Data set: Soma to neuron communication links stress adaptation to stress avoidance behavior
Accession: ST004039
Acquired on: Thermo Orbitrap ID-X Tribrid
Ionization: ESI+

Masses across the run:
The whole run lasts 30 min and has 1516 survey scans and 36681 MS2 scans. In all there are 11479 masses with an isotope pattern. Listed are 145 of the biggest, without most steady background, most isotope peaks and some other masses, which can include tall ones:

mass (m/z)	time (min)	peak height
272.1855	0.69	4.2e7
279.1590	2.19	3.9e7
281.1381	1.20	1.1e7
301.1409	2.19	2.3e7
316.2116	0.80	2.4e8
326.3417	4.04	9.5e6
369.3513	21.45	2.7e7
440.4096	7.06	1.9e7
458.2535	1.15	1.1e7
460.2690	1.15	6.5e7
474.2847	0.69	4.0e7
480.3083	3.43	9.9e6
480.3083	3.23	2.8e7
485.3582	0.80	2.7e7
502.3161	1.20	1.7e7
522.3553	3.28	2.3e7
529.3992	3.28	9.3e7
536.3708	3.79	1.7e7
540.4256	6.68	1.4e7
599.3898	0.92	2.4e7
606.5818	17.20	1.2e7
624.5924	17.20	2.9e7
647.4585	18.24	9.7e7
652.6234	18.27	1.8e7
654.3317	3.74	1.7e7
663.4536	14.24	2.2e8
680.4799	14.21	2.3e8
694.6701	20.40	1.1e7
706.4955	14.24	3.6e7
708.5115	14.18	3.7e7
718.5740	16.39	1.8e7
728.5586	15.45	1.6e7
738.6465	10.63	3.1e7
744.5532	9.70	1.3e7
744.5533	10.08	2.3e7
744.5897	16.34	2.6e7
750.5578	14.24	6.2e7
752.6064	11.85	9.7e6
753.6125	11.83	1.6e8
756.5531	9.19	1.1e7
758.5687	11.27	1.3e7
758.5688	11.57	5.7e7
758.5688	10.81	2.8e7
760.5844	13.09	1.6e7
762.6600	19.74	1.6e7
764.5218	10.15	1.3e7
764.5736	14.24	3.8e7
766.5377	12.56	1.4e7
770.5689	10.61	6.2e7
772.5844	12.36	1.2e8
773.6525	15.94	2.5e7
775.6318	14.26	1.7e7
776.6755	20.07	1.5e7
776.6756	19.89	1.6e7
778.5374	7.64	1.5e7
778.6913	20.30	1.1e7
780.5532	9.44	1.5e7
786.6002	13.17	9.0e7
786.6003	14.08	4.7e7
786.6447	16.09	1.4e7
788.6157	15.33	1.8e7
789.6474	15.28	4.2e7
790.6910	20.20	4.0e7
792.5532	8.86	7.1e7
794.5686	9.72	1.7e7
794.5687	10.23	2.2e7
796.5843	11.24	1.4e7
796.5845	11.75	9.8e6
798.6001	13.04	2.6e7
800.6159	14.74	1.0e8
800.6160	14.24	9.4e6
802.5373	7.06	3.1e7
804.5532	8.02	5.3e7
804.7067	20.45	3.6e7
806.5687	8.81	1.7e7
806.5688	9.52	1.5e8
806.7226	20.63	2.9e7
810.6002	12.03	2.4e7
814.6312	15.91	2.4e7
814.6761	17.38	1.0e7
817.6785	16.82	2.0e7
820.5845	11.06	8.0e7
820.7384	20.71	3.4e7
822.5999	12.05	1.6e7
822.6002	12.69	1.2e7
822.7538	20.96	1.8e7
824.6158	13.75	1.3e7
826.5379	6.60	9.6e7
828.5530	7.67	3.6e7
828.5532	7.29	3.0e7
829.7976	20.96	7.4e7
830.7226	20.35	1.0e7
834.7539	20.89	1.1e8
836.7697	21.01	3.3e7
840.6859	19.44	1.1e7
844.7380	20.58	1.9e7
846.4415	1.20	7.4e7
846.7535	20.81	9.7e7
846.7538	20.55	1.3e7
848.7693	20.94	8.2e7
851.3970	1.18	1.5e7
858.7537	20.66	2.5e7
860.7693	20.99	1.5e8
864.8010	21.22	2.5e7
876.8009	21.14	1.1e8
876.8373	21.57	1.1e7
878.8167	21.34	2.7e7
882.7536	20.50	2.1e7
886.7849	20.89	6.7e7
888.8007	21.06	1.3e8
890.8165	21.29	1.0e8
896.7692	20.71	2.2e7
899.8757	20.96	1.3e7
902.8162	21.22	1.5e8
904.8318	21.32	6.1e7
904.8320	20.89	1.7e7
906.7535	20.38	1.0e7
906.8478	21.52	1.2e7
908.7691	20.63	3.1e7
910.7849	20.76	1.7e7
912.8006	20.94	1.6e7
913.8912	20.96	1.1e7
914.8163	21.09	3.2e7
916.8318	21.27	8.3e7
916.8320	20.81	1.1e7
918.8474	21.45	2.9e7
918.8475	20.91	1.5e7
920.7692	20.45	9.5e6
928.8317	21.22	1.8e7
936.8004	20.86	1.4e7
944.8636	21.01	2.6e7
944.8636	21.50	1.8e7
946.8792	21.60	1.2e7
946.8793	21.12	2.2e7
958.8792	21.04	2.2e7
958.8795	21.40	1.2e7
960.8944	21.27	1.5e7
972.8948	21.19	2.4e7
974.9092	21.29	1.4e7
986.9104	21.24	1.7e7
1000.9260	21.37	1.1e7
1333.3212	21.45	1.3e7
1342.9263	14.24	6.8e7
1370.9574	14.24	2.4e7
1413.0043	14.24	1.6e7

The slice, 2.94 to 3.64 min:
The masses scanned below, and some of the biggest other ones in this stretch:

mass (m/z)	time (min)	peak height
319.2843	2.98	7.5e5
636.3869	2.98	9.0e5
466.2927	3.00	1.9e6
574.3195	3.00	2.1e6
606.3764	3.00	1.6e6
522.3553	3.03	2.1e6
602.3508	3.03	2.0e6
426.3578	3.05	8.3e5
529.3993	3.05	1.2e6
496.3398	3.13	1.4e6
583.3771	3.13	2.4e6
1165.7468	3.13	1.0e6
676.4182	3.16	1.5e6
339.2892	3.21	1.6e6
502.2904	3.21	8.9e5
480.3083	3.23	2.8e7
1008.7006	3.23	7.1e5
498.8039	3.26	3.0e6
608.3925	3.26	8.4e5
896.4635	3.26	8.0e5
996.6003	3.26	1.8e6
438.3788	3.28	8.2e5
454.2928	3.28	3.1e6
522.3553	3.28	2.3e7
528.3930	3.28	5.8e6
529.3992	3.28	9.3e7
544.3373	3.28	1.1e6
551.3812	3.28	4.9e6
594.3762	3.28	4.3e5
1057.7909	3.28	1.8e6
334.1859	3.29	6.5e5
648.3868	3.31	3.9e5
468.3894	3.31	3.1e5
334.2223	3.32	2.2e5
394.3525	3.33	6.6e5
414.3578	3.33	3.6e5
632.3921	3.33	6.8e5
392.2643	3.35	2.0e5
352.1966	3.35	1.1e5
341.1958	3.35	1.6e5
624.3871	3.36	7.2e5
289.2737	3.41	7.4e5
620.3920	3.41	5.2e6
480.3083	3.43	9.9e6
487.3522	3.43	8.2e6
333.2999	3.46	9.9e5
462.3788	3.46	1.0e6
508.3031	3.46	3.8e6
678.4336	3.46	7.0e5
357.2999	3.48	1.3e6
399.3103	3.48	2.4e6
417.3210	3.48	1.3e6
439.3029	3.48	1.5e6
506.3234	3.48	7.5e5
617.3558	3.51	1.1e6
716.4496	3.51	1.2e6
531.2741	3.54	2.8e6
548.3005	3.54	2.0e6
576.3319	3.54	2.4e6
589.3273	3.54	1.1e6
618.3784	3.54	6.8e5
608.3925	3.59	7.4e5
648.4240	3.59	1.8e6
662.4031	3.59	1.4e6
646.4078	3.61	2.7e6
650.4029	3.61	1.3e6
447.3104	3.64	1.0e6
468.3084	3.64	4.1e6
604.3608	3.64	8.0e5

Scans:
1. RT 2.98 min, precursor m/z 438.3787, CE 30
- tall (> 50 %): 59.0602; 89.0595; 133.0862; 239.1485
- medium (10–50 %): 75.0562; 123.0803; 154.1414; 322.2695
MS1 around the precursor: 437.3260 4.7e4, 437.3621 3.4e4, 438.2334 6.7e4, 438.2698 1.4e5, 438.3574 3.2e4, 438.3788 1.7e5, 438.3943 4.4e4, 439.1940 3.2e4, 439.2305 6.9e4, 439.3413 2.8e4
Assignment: C23H52NO6+; most likely C23H48O6 as [M+NH4]+. No structure assigned. Estimated probability 0.92. Class: Organooxygen compounds. A better scan would help confirm this. The spectrum may be mixed.
Fragment ions: 239.1485 C10H23O6+; 123.0803 C8H11O+

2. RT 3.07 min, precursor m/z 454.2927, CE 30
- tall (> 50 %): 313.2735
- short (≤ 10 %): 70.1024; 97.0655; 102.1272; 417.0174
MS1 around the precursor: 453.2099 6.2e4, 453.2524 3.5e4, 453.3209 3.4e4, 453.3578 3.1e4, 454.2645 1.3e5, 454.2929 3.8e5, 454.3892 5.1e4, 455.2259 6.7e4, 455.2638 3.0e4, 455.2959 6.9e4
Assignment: [M+H]+ of LPE 16:0, C21H44NO7P (rule-based lipid annotation). The spectrum gives chain length, not branching or attachment site.
Fragment ions: 313.2735 C19H37O3+; 102.1272 C6H16N+; 97.0655 C6H9O+

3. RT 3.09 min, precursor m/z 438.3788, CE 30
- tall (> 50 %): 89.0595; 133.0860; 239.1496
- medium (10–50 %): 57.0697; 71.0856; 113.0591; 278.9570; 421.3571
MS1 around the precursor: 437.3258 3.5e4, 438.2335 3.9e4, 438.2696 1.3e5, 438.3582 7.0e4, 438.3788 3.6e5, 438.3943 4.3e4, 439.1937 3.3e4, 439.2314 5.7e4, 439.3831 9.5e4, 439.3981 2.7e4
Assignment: C23H52NO6+; most likely C23H48O6 as [M+NH4]+. No structure assigned. Estimated probability 0.96. Class: Organooxygen compounds.
Fragment ions: 113.0591 C6H9O2+; 71.0856 C5H11+; 57.0697 C4H9+

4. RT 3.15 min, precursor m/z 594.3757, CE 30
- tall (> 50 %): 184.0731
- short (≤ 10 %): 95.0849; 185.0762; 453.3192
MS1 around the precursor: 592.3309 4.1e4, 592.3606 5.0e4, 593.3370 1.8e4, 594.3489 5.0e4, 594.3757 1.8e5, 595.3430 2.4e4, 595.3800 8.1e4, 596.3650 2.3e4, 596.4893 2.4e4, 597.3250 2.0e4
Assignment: A weak lead: PC 21:1;O, C29H56NO9P, [M+H]+. Estimated probability 0.54.
Fragment ions: 453.3192 C26H45O6+; 184.0731 C5H15NO4P+

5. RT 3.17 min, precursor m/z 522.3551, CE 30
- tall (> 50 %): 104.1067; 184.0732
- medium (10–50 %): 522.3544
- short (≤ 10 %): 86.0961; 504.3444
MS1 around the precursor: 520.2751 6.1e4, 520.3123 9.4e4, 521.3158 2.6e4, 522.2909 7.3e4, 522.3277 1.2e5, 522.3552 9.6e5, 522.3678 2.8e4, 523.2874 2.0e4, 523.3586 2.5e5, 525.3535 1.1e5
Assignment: lysophosphatidylcholine; LPC 18:1; C26H52NO7P; [M+H]+. The chain is known only by its carbons and double bonds.
Fragment ions: 522.3544 precursor; 504.3444 C26H51NO6P+ loss of H2O; 184.0732 C5H15NO4P+; 104.1067 C5H14NO+; 86.0961 C5H12N+

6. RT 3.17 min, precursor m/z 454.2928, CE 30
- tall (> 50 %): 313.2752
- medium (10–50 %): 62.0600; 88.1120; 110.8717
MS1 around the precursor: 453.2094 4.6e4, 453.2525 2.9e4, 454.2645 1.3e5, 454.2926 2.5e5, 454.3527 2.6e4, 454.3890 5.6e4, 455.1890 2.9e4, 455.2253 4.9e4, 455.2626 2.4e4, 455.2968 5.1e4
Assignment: Tentative composition C21H45NO7P+. The spectrum may be mixed.

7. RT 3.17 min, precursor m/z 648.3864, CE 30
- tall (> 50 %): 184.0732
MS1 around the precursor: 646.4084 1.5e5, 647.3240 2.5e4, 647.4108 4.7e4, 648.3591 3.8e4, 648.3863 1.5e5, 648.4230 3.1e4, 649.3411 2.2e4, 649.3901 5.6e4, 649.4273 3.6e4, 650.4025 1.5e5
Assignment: A weak lead: PC 24:3;O2, C32H58NO10P, [M+H]+. Estimated probability 0.57.
Fragment ions: 184.0732 C5H15NO4P+

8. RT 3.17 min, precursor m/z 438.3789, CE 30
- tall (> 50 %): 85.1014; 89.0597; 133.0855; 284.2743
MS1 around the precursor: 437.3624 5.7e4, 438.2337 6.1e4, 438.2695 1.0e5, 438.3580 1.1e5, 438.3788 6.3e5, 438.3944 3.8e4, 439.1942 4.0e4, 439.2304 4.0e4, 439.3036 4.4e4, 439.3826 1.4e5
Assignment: C23H52NO6+; most likely C23H48O6 as [M+NH4]+. No structure assigned. Estimated probability 0.92. Class: Organooxygen compounds. A better scan would help confirm this.
Fragment ions: 85.1014 C6H13+

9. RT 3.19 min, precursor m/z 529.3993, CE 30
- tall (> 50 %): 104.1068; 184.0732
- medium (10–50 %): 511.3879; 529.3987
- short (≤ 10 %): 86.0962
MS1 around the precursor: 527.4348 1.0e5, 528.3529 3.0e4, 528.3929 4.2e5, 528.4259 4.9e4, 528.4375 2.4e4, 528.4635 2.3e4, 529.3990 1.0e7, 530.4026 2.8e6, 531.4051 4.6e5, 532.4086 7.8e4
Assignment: Level 4: C32H53N2O4+.
Fragment ions: 529.3987 precursor; 511.3879 C32H51N2O3+ loss of H2O; 104.1068 C5H14NO+; 86.0962 C5H12N+

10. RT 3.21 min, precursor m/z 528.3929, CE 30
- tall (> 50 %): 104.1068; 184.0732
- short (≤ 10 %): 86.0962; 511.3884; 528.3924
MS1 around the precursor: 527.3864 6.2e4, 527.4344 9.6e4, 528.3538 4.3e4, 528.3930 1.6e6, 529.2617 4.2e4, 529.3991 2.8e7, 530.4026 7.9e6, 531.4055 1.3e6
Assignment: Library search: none. No confident formula. Low-mass fragments fit 104.1068 C5H14NO+, 86.0962 C5H12N+. Often a marker: 104.1068 (choline); isomers are possible.

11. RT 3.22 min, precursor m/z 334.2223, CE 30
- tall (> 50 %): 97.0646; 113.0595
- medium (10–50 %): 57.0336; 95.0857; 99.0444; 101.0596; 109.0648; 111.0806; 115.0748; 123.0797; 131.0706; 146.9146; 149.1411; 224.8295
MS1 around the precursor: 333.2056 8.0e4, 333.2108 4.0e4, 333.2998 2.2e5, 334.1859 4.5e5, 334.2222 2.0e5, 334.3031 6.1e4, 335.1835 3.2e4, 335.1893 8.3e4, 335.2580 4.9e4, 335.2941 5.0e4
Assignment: C16H32NO6+; most likely C16H28O6 as [M+NH4]+. No structure assigned. Estimated probability 0.74. The spectrum may be mixed.
Fragment ions: 131.0706 C6H11O3+; 123.0797 C8H11O+; 115.0748 C6H11O2+; 113.0595 C6H9O2+; 111.0806 C7H11O+; 109.0648 C7H9O+; 101.0596 C5H9O2+; 99.0444 C5H7O2+; 97.0646 C6H9O+; 95.0857 C7H11+; 57.0336 C3H5O+

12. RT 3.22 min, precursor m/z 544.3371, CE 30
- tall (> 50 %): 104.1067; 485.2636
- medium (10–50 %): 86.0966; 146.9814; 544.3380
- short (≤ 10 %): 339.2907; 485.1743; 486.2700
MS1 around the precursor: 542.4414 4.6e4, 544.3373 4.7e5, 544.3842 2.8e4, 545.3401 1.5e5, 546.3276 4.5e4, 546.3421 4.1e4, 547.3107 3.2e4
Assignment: Elutes with scan 5, and the two masses fit one molecule, C26H52NO7P, as [M+H]+ there and [M+Na]+ here. Lipid LPC 18:1 (C26H52NO7P, [M+Na]+), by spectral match. Double-bond position and branching are not determined. (lysophosphatidylcholine).
Fragment ions: 544.3380 precursor; 485.2636 C23H43NaO7P+ loss of C3H9N; 146.9814 C2H5NaO4P+; 104.1067 C5H14NO+; 86.0966 C5H12N+

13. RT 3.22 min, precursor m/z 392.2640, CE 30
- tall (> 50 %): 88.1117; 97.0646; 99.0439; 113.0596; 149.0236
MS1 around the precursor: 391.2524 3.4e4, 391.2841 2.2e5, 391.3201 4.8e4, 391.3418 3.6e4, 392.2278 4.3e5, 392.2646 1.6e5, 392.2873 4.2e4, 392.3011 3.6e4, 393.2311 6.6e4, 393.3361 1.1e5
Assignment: Tentative composition C19H38NO7+. Another ion of the same compound would help confirm this. Estimated probability 0.84. The spectrum may be mixed.
Fragment ions: 149.0236 C8H5O3+; 113.0596 C6H9O2+; 99.0439 C5H7O2+; 97.0646 C6H9O+; 88.1117 C5H14N+

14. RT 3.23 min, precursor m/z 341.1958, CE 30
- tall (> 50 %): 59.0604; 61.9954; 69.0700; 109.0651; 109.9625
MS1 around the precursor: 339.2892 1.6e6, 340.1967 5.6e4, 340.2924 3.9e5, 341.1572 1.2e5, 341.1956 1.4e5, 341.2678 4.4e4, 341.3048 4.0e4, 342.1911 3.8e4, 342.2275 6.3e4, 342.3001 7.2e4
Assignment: Tentative composition C18H29O6+. A better scan would help confirm this. The spectrum may be mixed.

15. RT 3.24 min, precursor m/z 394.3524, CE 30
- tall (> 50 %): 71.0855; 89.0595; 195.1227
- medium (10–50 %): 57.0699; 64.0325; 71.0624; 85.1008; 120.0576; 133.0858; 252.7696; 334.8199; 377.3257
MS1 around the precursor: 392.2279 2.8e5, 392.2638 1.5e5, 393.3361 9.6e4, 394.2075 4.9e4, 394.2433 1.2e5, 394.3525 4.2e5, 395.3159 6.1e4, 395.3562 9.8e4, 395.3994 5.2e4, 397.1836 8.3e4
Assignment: C21H48NO5+; most likely C21H44O5 as [M+NH4]+. No structure assigned. Estimated probability 0.96. Class: Organooxygen compounds.
Fragment ions: 377.3257 C21H45O5+ loss of NH3; 195.1227 C8H19O5+; 85.1008 C6H13+; 71.0855 C5H11+; 57.0699 C4H9+

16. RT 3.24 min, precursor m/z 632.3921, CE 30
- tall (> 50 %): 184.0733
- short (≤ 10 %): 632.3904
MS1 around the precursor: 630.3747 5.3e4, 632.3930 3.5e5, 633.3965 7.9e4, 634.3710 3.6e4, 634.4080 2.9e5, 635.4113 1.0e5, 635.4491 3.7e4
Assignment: Ion formula C32H59NO9P+; adduct and structure open. Estimated probability 0.93. Class: Glycerophospholipids.
Fragment ions: 632.3904 precursor; 184.0733 C5H15NO4P+

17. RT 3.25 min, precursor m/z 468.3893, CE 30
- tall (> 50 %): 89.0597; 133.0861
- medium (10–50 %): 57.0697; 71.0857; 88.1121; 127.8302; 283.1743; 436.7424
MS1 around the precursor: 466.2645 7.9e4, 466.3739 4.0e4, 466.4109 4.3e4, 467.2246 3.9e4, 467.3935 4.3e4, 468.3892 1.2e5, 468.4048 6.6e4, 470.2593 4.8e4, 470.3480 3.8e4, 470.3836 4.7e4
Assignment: Ion formula C24H54NO7+; adduct and structure open. Estimated probability 0.97. Class: Organooxygen compounds.
Fragment ions: 283.1743 C12H27O7+; 71.0857 C5H11+; 57.0697 C4H9+

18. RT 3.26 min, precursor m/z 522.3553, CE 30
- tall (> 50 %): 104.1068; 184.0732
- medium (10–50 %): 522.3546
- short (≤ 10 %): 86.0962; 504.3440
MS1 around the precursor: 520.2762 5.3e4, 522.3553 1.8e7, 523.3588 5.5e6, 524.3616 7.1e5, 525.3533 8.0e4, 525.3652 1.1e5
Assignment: [M+H]+ of LPC 18:1, C26H52NO7P (rule-based lipid annotation).
Fragment ions: 522.3546 precursor; 504.3440 C26H51NO6P+ loss of H2O; 184.0732 C5H15NO4P+; 104.1068 C5H14NO+; 86.0962 C5H12N+

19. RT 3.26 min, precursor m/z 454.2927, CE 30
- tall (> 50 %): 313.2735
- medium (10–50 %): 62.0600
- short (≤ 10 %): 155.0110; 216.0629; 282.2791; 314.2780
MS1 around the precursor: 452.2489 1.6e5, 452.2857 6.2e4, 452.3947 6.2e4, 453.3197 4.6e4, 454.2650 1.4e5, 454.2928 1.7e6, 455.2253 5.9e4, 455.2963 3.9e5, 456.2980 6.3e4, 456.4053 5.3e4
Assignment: lysophosphatidylethanolamine; LPE 16:0; C21H44NO7P; [M+H]+.
Fragment ions: 313.2735 C19H37O3+; 282.2791 C18H36NO+; 216.0629 C5H15NO6P+; 155.0110 C3H8O5P+; 62.0600 C2H8NO+

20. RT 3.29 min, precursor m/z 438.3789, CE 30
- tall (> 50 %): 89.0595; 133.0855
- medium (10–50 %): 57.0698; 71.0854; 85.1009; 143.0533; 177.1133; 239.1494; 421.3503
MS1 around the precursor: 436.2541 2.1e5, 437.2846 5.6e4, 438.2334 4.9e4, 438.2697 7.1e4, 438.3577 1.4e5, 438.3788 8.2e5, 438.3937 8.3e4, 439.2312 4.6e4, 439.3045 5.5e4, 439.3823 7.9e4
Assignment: C23H52NO6+; most likely C23H48O6 as [M+NH4]+. No structure assigned. Estimated probability 0.98. Class: Organooxygen compounds.
Fragment ions: 239.1494 C10H23O6+; 85.1009 C6H13+; 71.0854 C5H11+; 57.0698 C4H9+

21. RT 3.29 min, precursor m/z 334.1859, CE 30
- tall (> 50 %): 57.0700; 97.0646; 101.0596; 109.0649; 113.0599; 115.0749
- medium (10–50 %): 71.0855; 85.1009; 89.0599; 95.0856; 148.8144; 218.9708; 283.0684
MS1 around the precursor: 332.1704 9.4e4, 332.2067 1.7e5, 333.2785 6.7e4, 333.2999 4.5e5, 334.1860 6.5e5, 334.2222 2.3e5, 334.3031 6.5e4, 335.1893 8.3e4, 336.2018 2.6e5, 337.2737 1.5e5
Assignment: Ion formula C15H28NO7+; adduct and structure open. Estimated probability 0.95.
Fragment ions: 115.0749 C6H11O2+; 113.0599 C6H9O2+; 109.0649 C7H9O+; 101.0596 C5H9O2+; 97.0646 C6H9O+; 95.0856 C7H11+; 89.0599 C4H9O2+; 85.1009 C6H13+; 71.0855 C5H11+; 57.0700 C4H9+

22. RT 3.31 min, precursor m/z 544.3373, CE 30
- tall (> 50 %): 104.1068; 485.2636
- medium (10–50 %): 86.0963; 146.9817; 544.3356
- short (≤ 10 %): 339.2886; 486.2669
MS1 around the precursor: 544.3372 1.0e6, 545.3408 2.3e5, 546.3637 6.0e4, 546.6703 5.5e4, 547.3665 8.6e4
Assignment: Elutes with scan 5, and the two masses fit one molecule, C26H52NO7P, as [M+H]+ there and [M+Na]+ here. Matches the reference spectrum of LPC 18:1: C26H52NO7P, ion [M+Na]+. Compound class: lysophosphatidylcholine.
Fragment ions: 544.3356 precursor; 485.2636 C23H43NaO7P+ loss of C3H9N; 339.2886 C21H39O3+; 146.9817 C2H5NaO4P+; 104.1068 C5H14NO+; 86.0963 C5H12N+

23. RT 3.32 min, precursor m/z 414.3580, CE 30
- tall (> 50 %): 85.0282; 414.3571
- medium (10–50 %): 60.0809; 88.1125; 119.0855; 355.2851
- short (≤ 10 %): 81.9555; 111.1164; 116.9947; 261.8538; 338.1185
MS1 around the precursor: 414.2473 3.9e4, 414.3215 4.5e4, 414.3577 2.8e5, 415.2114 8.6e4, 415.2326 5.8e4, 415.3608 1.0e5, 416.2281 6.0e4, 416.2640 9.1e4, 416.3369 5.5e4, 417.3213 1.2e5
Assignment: acylcarnitine; CAR 17:0; C24H47NO4; [M+H]+.
Fragment ions: 414.3571 precursor; 119.0855 C9H11+; 111.1164 C8H15+; 88.1125 C5H14N+; 85.0282 C4H5O2+; 60.0809 C3H10N+

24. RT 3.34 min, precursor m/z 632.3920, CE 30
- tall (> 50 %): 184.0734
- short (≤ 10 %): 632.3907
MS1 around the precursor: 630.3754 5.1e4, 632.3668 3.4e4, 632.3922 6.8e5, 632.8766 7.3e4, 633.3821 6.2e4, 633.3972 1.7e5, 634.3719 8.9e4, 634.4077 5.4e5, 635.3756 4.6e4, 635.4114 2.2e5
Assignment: Ion formula C32H59NO9P+; adduct and structure open. Estimated probability 0.93. Class: Glycerophospholipids.
Fragment ions: 632.3907 precursor; 184.0734 C5H15NO4P+

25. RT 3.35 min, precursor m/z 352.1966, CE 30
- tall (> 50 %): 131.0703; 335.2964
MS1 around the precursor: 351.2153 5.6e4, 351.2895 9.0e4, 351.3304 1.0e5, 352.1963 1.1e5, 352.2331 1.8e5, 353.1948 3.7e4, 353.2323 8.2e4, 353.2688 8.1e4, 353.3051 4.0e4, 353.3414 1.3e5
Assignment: Ion formula C15H30NO8+; adduct and structure open. Another ion of the same compound would help confirm this. Some main peaks are unassigned, so the spectrum may be mixed. The spectrum may be mixed.

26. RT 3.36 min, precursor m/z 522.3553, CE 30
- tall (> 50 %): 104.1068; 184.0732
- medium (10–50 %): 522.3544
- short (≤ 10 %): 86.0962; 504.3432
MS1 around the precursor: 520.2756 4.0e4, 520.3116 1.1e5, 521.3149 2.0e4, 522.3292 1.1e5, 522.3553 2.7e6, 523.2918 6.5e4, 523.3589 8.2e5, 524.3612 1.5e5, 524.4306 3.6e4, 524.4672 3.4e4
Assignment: lysophosphatidylcholine; LPC 18:1; C26H52NO7P; [M+H]+.
Fragment ions: 522.3544 precursor; 504.3432 C26H51NO6P+ loss of H2O; 184.0732 C5H15NO4P+; 104.1068 C5H14NO+; 86.0962 C5H12N+

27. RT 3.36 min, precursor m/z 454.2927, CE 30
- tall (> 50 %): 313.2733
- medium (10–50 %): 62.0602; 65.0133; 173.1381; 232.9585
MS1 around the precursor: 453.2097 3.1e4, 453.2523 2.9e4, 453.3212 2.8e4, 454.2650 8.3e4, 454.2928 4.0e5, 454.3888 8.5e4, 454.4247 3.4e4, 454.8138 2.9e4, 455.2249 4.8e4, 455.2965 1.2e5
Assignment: Lipid: LPE 16:0 (C21H44NO7P, [M+H]+). Branching and the place of the chain on the backbone are not determined.
Fragment ions: 313.2733 C19H37O3+; 62.0602 C2H8NO+

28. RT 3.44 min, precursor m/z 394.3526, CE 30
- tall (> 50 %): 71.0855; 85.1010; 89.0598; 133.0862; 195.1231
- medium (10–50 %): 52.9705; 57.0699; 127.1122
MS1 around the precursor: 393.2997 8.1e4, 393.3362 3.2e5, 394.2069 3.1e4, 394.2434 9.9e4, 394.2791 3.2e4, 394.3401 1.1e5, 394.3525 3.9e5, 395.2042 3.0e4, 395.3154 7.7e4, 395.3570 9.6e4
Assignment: C21H48NO5+; most likely C21H44O5 as [M+NH4]+. No structure assigned. Estimated probability 0.95. Class: Organooxygen compounds.
Fragment ions: 195.1231 C8H19O5+; 127.1122 C8H15O+; 85.1010 C6H13+; 71.0855 C5H11+; 57.0699 C4H9+

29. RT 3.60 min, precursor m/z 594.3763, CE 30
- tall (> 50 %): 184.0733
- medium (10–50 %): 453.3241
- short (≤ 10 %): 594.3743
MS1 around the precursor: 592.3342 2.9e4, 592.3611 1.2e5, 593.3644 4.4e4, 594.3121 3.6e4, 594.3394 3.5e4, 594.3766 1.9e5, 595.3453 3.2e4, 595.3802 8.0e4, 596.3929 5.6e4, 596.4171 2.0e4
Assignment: Ion formula C29H57NO9P+; adduct and structure open. Estimated probability 0.91. Class: Glycerophospholipids.
Fragment ions: 594.3743 precursor; 184.0733 C5H15NO4P+

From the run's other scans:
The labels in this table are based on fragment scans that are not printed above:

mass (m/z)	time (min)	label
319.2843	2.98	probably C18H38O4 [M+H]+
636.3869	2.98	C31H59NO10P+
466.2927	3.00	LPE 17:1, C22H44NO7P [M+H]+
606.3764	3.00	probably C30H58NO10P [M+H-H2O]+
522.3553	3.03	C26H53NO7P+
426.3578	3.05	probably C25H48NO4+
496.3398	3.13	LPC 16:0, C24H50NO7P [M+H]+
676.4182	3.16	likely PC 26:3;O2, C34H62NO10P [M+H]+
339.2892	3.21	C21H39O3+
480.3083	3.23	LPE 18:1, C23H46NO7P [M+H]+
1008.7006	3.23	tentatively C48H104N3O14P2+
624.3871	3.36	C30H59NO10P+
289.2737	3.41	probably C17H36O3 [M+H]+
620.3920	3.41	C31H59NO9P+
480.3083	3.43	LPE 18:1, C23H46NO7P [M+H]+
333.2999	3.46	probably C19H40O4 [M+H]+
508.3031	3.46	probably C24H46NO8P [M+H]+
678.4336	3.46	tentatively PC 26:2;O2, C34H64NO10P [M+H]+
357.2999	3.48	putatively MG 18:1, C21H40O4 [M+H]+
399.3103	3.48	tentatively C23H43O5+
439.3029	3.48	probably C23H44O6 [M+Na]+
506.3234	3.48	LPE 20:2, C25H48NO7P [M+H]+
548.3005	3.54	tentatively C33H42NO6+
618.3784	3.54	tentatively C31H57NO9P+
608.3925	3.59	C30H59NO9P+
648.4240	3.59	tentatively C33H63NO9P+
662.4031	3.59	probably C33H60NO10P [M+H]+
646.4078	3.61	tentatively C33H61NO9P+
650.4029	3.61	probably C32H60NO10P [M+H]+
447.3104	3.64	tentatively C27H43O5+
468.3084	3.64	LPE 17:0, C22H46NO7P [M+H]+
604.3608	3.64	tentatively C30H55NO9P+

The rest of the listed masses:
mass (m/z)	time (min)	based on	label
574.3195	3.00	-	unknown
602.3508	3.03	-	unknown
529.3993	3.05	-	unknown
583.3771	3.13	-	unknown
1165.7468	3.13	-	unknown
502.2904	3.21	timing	probably [M+Na]+ of the molecule that gives 480.3083 (LPE 18:1)
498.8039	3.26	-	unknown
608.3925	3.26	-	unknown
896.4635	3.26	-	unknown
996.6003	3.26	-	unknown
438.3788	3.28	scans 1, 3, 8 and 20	probably C23H48O6 [M+NH4]+ (the spectrum may be mixed)
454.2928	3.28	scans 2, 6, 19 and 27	LPE 16:0, C21H44NO7P [M+H]+
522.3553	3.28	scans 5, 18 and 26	LPC 18:1, C26H52NO7P [M+H]+
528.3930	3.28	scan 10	unknown
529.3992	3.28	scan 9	C32H53N2O4+, which with 551.3812 and 1057.7909 fits [M+H]+ of C32H52N2O4
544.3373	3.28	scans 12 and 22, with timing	probably [M+Na]+ of the molecule that gives 522.3553 (LPC 18:1)
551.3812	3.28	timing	probably [M+Na]+ of the molecule that gives 529.3992 (C32H52N2O4)
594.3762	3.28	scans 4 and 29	tentatively PC 21:1;O, C29H56NO9P [M+H]+
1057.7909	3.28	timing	probably [2M+H]+ of the molecule that gives 529.3992 (C32H52N2O4)
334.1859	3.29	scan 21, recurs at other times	C15H28NO7+ (perhaps background, or a peak's tail)
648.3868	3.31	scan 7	tentatively PC 24:3;O2, C32H58NO10P [M+H]+
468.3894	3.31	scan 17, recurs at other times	C24H54NO7+ (perhaps background, or a peak's tail)
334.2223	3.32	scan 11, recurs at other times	probably C16H28O6 [M+NH4]+ (the spectrum may be mixed) (perhaps background, or a peak's tail)
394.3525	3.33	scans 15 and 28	probably C21H44O5 [M+NH4]+
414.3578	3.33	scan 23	CAR 17:0, C24H47NO4 [M+H]+
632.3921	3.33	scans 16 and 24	C32H59NO9P+
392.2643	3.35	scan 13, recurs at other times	tentatively C19H38NO7+ (the spectrum may be mixed) (perhaps background, or a peak's tail)
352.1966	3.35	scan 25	probably C15H30NO8+ (the spectrum may be mixed)
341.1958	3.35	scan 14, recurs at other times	tentatively C18H29O6+ (the spectrum may be mixed) (perhaps background, or a peak's tail)
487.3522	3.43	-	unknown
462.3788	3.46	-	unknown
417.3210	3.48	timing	probably [M+H]+ of the molecule that gives 439.3029 (C23H44O6)
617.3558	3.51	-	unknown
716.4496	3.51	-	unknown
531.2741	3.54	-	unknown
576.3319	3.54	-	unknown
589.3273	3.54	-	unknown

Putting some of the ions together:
- At 3.23 min, 2 masses probably come from one molecule, LPE 18:1 (C23H46NO7P): 480.3083 [M+H]+ and 502.2904 [M+Na]+.
- At 3.28 min, 2 masses probably come from one molecule, LPC 18:1 (C26H52NO7P): 522.3553 [M+H]+ and 544.3373 [M+Na]+.
- At 3.28 min, 3 masses probably come from one molecule, C32H52N2O4: 529.3992 [M+H]+, 551.3812 [M+Na]+ and 1057.7909 [2M+H]+.
- At 3.48 min, 2 masses probably come from one molecule, C23H44O6: 439.3029 [M+Na]+ and 417.3210 [M+H]+.